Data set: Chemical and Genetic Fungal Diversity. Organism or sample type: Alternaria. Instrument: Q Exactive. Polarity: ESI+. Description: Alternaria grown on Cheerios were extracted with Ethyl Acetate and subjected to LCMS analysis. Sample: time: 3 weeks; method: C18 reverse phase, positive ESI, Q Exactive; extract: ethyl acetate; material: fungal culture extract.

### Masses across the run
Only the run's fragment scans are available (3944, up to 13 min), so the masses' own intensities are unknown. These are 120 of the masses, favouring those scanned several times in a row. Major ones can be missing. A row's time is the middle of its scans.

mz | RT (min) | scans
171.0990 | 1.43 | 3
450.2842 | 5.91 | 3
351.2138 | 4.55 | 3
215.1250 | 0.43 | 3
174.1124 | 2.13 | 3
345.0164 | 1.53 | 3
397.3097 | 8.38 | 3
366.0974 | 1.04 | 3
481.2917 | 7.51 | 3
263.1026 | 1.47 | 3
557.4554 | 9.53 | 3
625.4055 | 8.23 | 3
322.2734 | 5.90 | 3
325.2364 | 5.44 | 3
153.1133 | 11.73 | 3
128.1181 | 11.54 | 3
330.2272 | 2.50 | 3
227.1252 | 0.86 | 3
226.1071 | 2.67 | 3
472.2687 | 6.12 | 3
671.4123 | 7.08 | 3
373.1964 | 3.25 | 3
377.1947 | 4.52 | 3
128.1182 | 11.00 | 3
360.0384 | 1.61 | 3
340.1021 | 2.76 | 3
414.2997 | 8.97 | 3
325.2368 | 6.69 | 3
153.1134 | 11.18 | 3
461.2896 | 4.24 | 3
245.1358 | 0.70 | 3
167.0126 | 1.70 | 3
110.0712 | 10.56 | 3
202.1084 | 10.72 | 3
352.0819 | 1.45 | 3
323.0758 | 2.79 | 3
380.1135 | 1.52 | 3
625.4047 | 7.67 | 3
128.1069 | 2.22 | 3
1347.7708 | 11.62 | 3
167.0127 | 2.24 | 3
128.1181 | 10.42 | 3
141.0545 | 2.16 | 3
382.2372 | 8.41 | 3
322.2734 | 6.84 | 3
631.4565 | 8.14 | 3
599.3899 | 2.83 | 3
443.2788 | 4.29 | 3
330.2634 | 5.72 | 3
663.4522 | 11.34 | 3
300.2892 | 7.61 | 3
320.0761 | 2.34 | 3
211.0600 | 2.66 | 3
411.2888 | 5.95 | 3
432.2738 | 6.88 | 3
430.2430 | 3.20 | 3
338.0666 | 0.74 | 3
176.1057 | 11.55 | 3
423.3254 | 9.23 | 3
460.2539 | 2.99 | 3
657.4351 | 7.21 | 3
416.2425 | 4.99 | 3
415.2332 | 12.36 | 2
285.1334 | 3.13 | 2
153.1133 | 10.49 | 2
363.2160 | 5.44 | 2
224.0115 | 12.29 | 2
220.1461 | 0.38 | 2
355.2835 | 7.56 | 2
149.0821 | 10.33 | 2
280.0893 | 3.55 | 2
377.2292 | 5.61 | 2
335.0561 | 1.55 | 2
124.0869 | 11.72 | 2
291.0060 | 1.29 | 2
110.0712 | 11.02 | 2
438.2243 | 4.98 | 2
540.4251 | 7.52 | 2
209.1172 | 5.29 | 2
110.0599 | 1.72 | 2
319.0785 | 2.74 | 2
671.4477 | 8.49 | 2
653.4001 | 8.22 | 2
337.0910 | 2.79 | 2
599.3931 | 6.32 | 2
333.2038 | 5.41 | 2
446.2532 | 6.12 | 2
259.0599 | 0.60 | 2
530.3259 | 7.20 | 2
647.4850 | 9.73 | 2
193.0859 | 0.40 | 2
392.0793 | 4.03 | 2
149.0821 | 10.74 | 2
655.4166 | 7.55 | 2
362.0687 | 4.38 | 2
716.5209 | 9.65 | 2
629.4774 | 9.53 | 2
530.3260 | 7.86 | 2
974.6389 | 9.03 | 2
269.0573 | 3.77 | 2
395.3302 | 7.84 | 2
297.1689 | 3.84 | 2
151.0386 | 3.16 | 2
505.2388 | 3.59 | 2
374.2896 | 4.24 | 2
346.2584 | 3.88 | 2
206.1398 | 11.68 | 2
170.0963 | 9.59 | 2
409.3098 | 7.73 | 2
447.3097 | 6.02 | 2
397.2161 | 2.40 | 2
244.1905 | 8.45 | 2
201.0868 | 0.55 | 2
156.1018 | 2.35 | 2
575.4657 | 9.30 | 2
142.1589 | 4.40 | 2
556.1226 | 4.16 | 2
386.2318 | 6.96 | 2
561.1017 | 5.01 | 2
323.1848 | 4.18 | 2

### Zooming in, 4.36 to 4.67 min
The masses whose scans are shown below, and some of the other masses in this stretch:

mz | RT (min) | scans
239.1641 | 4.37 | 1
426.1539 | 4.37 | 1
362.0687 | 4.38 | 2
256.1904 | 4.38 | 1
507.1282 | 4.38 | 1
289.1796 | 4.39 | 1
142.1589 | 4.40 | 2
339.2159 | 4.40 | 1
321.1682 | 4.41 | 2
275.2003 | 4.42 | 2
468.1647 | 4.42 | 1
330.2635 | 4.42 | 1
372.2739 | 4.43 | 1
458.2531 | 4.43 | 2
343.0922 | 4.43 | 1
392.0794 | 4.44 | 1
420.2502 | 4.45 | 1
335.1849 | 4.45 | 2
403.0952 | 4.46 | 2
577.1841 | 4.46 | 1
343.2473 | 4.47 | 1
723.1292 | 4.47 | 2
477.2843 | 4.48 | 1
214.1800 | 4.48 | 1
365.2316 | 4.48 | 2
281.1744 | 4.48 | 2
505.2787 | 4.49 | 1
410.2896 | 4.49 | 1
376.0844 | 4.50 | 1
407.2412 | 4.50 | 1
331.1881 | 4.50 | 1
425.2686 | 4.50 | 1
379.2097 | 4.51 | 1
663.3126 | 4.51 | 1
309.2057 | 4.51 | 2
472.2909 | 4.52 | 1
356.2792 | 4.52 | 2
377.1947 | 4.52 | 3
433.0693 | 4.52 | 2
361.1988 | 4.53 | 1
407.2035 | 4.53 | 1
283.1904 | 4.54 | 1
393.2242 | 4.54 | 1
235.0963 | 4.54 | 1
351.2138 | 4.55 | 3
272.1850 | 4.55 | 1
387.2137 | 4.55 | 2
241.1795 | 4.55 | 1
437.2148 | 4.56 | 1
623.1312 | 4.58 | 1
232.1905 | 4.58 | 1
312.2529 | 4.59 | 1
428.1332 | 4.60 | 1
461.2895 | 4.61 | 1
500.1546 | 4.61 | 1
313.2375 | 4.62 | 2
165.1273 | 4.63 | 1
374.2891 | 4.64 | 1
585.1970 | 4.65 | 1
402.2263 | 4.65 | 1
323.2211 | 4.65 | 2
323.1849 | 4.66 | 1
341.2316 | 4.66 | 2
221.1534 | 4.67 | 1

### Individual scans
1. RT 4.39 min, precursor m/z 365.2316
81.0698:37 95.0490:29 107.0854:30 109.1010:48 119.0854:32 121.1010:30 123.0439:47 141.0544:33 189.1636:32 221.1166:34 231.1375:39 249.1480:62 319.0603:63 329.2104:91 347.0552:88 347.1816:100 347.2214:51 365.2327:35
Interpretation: Likely formula C21H32O5 ([M+H]+, ion C21H33O5+). Estimated probability 0.90.
Peak assignments:
81.0698: C6H9+
95.0490: C6H7O+
107.0854: C8H11+
109.1010: C8H13+
119.0854: C9H11+
123.0439: C7H7O2+
141.0544: C7H9O3+
189.1636: C14H21+ (C7H12O5 lost)
221.1166: C13H17O3+ (C8H16O2 lost)
231.1375: C15H19O2+ (C6H14O3 lost)
249.1480: C15H21O3+ (C6H12O2 lost)
329.2104: C21H29O3+ (2 H2O lost)
347.2214: C21H31O4+ (H2O lost)
365.2327: precursor

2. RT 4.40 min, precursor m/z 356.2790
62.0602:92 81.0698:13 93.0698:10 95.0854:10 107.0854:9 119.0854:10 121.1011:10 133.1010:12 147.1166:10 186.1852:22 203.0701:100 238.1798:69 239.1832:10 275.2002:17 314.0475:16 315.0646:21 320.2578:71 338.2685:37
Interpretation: Likely formula C20H37NO4 ([M+H]+, ion C20H38NO4+). Estimated probability 0.81.
Peak assignments:
62.0602: C2H8NO+
81.0698: C6H9+
93.0698: C7H9+
95.0854: C7H11+
107.0854: C8H11+
119.0854: C9H11+
133.1010: C10H13+
147.1166: C11H15+
186.1852: C11H24NO+ (C9H14O3 lost)
238.1798: C14H24NO2+ (C6H14O2 lost)
275.2002: C18H27O2+
320.2578: C20H34NO2+ (2 H2O lost)
338.2685: C20H36NO3+ (H2O lost)

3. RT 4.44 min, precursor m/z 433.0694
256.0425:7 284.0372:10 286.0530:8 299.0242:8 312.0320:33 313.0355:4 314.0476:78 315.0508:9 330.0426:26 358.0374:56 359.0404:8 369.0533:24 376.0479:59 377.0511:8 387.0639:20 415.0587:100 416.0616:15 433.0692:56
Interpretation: Likely iron adduct ion: FeC18H21N2O7+. Estimated probability 0.57.

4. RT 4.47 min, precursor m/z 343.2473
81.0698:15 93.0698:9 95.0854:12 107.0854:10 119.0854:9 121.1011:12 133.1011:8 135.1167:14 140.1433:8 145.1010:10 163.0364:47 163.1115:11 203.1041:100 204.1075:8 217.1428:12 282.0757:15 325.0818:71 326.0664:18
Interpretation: Ion formula C19H35O5+; adduct and structure open. This scan alone may not settle the call.

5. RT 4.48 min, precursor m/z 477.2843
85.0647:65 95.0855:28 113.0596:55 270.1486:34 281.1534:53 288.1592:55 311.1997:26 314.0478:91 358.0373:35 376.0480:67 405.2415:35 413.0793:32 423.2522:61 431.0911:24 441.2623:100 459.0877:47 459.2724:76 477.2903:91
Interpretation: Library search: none. No confident formula. Neutral losses: 2 H2O to 441.2623, 3 H2O to 423.2522. Small ions: 113.0596 C6H9O2+, 95.0855 C7H11+, 85.0647 C5H9O+.

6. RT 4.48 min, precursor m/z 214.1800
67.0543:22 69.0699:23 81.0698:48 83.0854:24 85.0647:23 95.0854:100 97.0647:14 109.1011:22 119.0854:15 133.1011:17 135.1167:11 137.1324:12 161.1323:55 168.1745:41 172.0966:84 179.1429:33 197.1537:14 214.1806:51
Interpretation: Ion formula C12H24NO2+; adduct and structure open. Estimated probability 0.99.
Peak assignments:
67.0543: C5H7+ (C7H17NO2 lost)
69.0699: C5H9+ (C7H15NO2 lost)
81.0698: C6H9+ (C6H15NO2 lost)
83.0854: C6H11+ (C6H13NO2 lost)
85.0647: C5H9O+ (C7H15NO lost)
95.0854: C7H11+ (C5H13NO2 lost)
97.0647: C6H9O+ (C6H15NO lost)
109.1011: C8H13+ (C4H11NO2 lost)
119.0854: C9H11+
133.1011: C10H13+
135.1167: C10H15+
137.1324: C10H17+ (C2H7NO2 lost)
161.1323: C12H17+ (2 H2O + NH3 lost)
168.1745: C11H22N+ (CH2O2 lost)
179.1429: C12H19O+ (H2O + NH3 lost)
197.1537: C12H21O2+ (NH3 lost)
214.1806: precursor

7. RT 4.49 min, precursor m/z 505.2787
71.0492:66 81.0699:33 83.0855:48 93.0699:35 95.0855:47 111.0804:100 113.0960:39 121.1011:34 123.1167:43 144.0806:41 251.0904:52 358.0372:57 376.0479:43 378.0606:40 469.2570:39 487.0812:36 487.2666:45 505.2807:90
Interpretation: Ion formula C28H41O8+; adduct and structure open. Estimated probability 0.93.
Peak assignments:
71.0492: C4H7O+
81.0699: C6H9+
83.0855: C6H11+
93.0699: C7H9+
95.0855: C7H11+
111.0804: C7H11O+
113.0960: C7H13O+
123.1167: C9H15+
251.0904: C13H15O5+
469.2570: C28H37O6+ (2 H2O lost)
505.2807: precursor

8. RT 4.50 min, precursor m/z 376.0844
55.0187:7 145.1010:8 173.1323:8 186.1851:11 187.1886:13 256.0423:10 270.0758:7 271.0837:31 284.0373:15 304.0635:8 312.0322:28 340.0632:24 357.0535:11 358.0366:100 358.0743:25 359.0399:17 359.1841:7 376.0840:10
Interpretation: Tentative composition C12H19NNaO11+. This scan alone may not settle the call.

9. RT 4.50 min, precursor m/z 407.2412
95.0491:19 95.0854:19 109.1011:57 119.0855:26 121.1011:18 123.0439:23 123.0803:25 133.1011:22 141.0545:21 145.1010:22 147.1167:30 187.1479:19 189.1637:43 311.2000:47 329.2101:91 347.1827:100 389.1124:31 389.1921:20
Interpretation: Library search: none. No confident formula. Small ions: 147.1167 C11H15+, 145.1010 C11H13+, 141.0545 C7H9O3+, 133.1011 C10H13+, 123.0803 C8H11O+, 123.0439 C7H7O2+, 119.0855 C9H11+, 109.1011 C8H13+, 95.0854 C7H11+, 95.0491 C6H7O+.

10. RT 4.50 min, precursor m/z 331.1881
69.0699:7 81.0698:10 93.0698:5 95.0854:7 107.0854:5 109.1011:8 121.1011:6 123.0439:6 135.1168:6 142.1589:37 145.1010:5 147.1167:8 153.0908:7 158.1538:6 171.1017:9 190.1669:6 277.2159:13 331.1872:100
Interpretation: Tentative composition C18H28NaO4+. This scan alone may not settle the call. Estimated probability 0.80.
Peak assignments:
69.0699: C5H9+
81.0698: C6H9+
93.0698: C7H9+
95.0854: C7H11+
107.0854: C8H11+
109.1011: C8H13+
123.0439: C7H7O2+
135.1168: C10H15+ (C8H13NaO4 lost)
145.1010: C11H13+ (C7H15NaO4 lost)
147.1167: C11H15+ (C7H13NaO4 lost)
153.0908: C9H13O2+ (C9H15NaO2 lost)
171.1017: C9H15O3+ (C9H13NaO lost)
331.1872: precursor

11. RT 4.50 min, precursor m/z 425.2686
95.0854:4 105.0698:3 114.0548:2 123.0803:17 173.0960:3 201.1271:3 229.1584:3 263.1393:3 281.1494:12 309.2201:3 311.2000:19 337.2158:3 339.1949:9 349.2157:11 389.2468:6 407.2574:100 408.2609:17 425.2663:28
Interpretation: Tentative composition C27H37O4+. Estimated probability 0.63.
Peak assignments:
123.0803: C8H11O+
311.2000: C21H27O2+ (C6H10O2 lost)
339.1949: C22H27O3+ (C5H10O lost)
349.2157: C24H29O2+ (C3H8O2 lost)
389.2468: C27H33O2+ (2 H2O lost)
407.2574: C27H35O3+ (H2O lost)
425.2663: precursor

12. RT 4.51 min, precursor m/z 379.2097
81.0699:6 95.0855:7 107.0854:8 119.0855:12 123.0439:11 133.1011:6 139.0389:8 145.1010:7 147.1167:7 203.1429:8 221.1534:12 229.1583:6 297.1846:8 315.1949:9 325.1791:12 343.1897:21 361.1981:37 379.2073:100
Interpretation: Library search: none. No confident formula. Neutral losses: H2O to 361.1981, 2 H2O to 343.1897, 3 H2O to 325.1791, CH2O2 + H2O to 315.1949. Small ions: 147.1167 C11H15+, 145.1010 C11H13+, 139.0389 C7H7O3+, 133.1011 C10H13+, 123.0439 C7H7O2+, 119.0855 C9H11+, 107.0854 C8H11+, 95.0855 C7H11+, 81.0699 C6H9+.

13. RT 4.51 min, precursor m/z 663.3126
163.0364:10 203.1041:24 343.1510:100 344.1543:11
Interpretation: Ion formula C36H48NaO10+; adduct and structure open. Estimated probability 0.92.
Peak assignments:
163.0364: C7H8NaO3+
203.1041: C11H16NaO2+
343.1510: C18H24NaO5+

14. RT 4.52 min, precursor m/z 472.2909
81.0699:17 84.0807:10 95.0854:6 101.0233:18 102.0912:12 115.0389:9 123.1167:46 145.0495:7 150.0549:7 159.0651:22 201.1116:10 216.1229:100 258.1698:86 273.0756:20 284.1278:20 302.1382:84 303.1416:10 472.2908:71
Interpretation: Tentative composition C24H42NO8+. This scan alone may not settle the call. Estimated probability 0.73.
Peak assignments:
81.0699: C6H9+
84.0807: C5H10N+
95.0854: C7H11+
101.0233: C4H5O3+
102.0912: C5H12NO+
115.0389: C5H7O3+
123.1167: C9H15+
145.0495: C6H9O4+
150.0549: C8H8NO2+
159.0651: C7H11O4+
201.1116: C10H17O4+
216.1229: C10H18NO4+
258.1698: C13H24NO4+
472.2908: precursor

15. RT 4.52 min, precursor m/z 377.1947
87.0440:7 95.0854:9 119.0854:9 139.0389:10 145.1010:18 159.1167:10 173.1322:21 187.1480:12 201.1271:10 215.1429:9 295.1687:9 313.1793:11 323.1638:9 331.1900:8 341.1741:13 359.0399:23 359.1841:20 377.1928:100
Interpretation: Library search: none. No confident formula. Neutral losses: H2O to 359.1841, 2 H2O to 341.1741, CH2O2 + H2O to 313.1793, C6H10O5 to 215.1429. Small ions: 173.1322 C13H17+, 159.1167 C12H15+, 145.1010 C11H13+, 139.0389 C7H7O3+, 119.0854 C9H11+, 95.0854 C7H11+, 87.0440 C4H7O2+.

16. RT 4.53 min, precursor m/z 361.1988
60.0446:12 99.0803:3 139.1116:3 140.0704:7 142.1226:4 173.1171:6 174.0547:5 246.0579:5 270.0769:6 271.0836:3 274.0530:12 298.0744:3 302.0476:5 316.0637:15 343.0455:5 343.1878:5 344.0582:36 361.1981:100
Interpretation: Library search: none. No confident formula. Neutral losses: H2O to 343.1878. Small ions: 173.1171 C9H17O3+, 142.1226 C8H16NO+, 140.0704 C7H10NO2+, 139.1116 C9H15O+, 99.0803 C6H11O+, 60.0446 C2H6NO+.

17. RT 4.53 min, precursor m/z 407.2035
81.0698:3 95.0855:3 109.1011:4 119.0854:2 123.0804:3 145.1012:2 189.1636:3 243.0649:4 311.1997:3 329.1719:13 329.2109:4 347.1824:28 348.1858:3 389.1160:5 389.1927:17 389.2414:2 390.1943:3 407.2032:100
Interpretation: Likely formula C20H32O7 ([M+Na]+, ion C20H32NaO7+). Estimated probability 0.98.
Peak assignments:
81.0698: C6H9+
95.0855: C7H11+
109.1011: C8H13+
119.0854: C9H11+
123.0804: C8H11O+
145.1012: C11H13+
189.1636: C14H21+
329.1719: C18H26NaO4+ (C2H6O3 lost)
347.1824: C18H28NaO5+ (C2H4O2 lost)
389.1927: C20H30NaO6+ (H2O lost)
407.2032: precursor

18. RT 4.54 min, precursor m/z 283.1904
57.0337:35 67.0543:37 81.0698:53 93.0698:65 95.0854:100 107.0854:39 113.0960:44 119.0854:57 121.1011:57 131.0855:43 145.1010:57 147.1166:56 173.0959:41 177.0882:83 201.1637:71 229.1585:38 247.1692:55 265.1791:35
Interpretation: Likely formula C16H26O4 ([M+H]+, ion C16H27O4+). Estimated probability 0.84.
Peak assignments:
57.0337: C3H5O+
67.0543: C5H7+
81.0698: C6H9+
93.0698: C7H9+ (C9H18O4 lost)
95.0854: C7H11+ (C9H16O4 lost)
107.0854: C8H11+ (C8H16O4 lost)
113.0960: C7H13O+ (C9H14O3 lost)
119.0854: C9H11+ (C7H16O4 lost)
131.0855: C10H11+
145.1010: C11H13+
147.1166: C11H15+ (C5H12O4 lost)
201.1637: C15H21+
229.1585: C16H21O+ (3 H2O lost)
247.1692: C16H23O2+ (2 H2O lost)
265.1791: C16H25O3+ (H2O lost)

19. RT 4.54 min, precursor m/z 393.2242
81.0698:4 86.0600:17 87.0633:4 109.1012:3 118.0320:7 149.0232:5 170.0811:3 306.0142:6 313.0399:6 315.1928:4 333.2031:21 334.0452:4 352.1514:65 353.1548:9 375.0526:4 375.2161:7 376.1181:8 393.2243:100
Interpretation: Likely formula C20H34O6 ([M+Na]+, ion C20H34NaO6+).

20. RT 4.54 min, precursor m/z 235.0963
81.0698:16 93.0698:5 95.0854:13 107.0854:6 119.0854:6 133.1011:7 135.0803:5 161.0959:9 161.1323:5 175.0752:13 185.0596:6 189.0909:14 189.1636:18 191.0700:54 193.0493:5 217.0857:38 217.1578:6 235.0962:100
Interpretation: Ion formula C13H15O4+; adduct and structure open. Estimated probability 1.00.
Peak assignments:
81.0698: C6H9+ (C7H6O4 lost)
93.0698: C7H9+ (C6H6O4 lost)
95.0854: C7H11+ (C6H4O4 lost)
107.0854: C8H11+ (C5H4O4 lost)
119.0854: C9H11+ (C4H4O4 lost)
133.1011: C10H13+ (C3H2O4 lost)
135.0803: C9H11O+ (C4H4O3 lost)
161.0959: C11H13O+ (C2H2O3 lost)
175.0752: C11H11O2+ (C2H4O2 lost)
185.0596: C12H9O2+
189.0909: C12H13O2+ (CH2O2 lost)
191.0700: C11H11O3+ (C2H4O lost)
193.0493: C10H9O4+ (C3H6 lost)
217.0857: C13H13O3+ (H2O lost)
235.0962: precursor

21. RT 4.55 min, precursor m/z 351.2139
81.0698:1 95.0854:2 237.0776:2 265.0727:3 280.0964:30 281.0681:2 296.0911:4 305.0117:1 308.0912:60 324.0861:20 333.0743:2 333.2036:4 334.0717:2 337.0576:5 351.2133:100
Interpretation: Ion formula C18H32NaO5+; adduct and structure open. This scan alone may not settle the call. Much of the strong signal is not assigned to this ion.

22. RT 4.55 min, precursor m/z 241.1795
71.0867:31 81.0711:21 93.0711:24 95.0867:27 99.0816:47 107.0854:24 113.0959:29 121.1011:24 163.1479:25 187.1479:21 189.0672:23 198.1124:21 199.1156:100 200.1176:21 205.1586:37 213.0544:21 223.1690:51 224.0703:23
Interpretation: Ion formula C14H25O3+; adduct and structure open. This ion alone may not settle the call.

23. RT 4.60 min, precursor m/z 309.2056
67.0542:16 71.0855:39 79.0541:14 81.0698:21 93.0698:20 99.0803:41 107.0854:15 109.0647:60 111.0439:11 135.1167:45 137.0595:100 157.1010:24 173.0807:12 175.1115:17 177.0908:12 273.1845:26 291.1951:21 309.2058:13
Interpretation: Ion formula C18H29O4+; adduct and structure open. Estimated probability 1.00.
Peak assignments:
67.0542: C5H7+
71.0855: C5H11+
79.0541: C6H7+
81.0698: C6H9+
93.0698: C7H9+
99.0803: C6H11O+
107.0854: C8H11+
109.0647: C7H9O+
111.0439: C6H7O2+ (C12H22O2 lost)
135.1167: C10H15+ (C8H14O4 lost)
137.0595: C8H9O2+ (C10H20O2 lost)
157.1010: C12H13+
173.0807: C8H13O4+ (C10H16 lost)
175.1115: C12H15O+ (C6H14O3 lost)
177.0908: C11H13O2+ (C7H16O2 lost)
273.1845: C18H25O2+ (2 H2O lost)
291.1951: C18H27O3+ (H2O lost)
309.2058: precursor

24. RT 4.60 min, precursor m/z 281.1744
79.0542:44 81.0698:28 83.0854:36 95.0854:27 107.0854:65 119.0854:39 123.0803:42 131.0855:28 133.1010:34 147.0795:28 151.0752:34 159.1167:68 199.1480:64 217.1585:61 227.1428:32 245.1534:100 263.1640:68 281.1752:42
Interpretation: Ion formula C16H25O4+; adduct and structure open. Estimated probability 1.00.
Peak assignments:
79.0542: C6H7+
81.0698: C6H9+
83.0854: C6H11+ (C10H14O4 lost)
95.0854: C7H11+ (C9H14O4 lost)
107.0854: C8H11+ (C8H14O4 lost)
119.0854: C9H11+ (C7H14O4 lost)
123.0803: C8H11O+ (C8H14O3 lost)
131.0855: C10H11+ (C6H14O4 lost)
133.1010: C10H13+ (C6H12O4 lost)
147.0795: C10H11O+ (C6H14O3 lost)
151.0752: C9H11O2+ (C7H14O2 lost)
159.1167: C12H15+ (C4H10O4 lost)
199.1480: C15H19+
217.1585: C15H21O+ (CH2O2 + H2O lost)
227.1428: C16H19O+ (3 H2O lost)
245.1534: C16H21O2+ (2 H2O lost)
263.1640: C16H23O3+ (H2O lost)
281.1752: precursor

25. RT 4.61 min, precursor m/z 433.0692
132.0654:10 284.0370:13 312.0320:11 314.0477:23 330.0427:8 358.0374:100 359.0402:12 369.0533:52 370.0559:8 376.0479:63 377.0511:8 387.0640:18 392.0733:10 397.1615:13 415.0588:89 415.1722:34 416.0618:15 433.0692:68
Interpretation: Likely iron adduct ion: FeC18H21N2O7+. Estimated probability 0.57.

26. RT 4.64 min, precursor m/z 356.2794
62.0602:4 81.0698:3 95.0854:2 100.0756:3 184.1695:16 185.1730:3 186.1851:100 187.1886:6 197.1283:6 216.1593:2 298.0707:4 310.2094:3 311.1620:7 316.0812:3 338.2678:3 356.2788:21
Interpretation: Ion formula C20H38NO4+; adduct and structure open. Estimated probability 0.94.
Peak assignments:
62.0602: C2H8NO+
184.1695: C11H22NO+ (C9H16O3 lost)
186.1851: C11H24NO+ (C9H14O3 lost)
356.2788: precursor

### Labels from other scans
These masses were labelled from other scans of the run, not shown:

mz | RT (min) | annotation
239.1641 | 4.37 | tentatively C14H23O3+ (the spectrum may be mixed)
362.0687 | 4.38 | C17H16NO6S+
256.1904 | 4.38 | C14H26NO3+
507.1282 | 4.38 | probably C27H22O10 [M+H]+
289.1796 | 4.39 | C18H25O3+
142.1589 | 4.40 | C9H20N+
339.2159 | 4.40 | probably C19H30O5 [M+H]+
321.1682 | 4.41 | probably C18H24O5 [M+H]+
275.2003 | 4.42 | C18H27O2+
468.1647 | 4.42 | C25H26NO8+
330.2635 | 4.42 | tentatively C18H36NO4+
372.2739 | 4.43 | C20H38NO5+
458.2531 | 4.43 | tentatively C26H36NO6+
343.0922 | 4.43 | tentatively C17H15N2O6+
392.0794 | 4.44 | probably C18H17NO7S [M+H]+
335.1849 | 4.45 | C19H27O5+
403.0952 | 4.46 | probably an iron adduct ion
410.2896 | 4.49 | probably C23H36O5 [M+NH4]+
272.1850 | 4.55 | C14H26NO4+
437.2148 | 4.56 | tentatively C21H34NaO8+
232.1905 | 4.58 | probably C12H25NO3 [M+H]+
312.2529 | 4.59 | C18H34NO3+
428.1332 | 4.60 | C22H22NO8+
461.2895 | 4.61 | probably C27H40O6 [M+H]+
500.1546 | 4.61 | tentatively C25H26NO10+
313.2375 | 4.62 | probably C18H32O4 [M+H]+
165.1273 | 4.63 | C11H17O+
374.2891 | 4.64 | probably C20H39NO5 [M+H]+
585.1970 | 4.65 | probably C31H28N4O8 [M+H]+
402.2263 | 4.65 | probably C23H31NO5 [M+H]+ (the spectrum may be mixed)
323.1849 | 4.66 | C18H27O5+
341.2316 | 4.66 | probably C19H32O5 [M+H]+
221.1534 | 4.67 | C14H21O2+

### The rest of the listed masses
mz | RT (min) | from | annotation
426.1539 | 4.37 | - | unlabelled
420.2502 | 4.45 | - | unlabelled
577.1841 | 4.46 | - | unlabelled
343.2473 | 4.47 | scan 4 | probably C19H35O5+
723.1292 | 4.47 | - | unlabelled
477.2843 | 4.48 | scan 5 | unlabelled
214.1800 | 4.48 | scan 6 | C12H24NO2+
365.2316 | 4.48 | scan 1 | probably C21H32O5 [M+H]+
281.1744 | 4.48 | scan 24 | C16H25O4+
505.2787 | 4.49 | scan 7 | C28H41O8+
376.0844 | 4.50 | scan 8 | tentatively C12H19NNaO11+
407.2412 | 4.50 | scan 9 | unlabelled
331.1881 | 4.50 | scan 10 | tentatively C18H28NaO4+
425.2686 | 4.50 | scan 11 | tentatively C27H37O4+
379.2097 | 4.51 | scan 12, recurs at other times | unlabelled (perhaps background, or a peak's tail)
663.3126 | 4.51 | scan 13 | C36H48NaO10+
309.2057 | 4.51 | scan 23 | C18H29O4+
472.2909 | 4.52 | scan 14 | tentatively C24H42NO8+
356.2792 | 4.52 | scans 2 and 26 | probably C20H37NO4 [M+H]+
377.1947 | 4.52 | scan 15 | unlabelled
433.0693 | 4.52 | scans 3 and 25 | probably an iron adduct ion
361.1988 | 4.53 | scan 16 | unlabelled
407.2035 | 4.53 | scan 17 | probably C20H32O7 [M+Na]+
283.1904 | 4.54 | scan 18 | probably C16H26O4 [M+H]+
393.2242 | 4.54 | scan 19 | probably C20H34O6 [M+Na]+
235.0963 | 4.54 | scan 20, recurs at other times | C13H15O4+ (perhaps background, or a peak's tail)
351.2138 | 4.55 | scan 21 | probably C18H32NaO5+ (the spectrum may be mixed)
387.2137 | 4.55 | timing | probably [M+Na]+ of the molecule that gives 365.2316 (C21H32O5)
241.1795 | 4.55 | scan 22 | probably C14H25O3+
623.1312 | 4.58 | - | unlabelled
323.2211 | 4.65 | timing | probably [M+H-H2O]+ of the molecule that gives 341.2316 (C19H32O5)

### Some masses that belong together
- At 4.48 min, 2 masses probably come from one molecule, C21H32O5: 365.2316 [M+H]+ and 387.2137 [M+Na]+.
- At 4.66 min, 2 masses probably come from one molecule, C19H32O5: 341.2316 [M+H]+ and 323.2211 [M+H-H2O]+.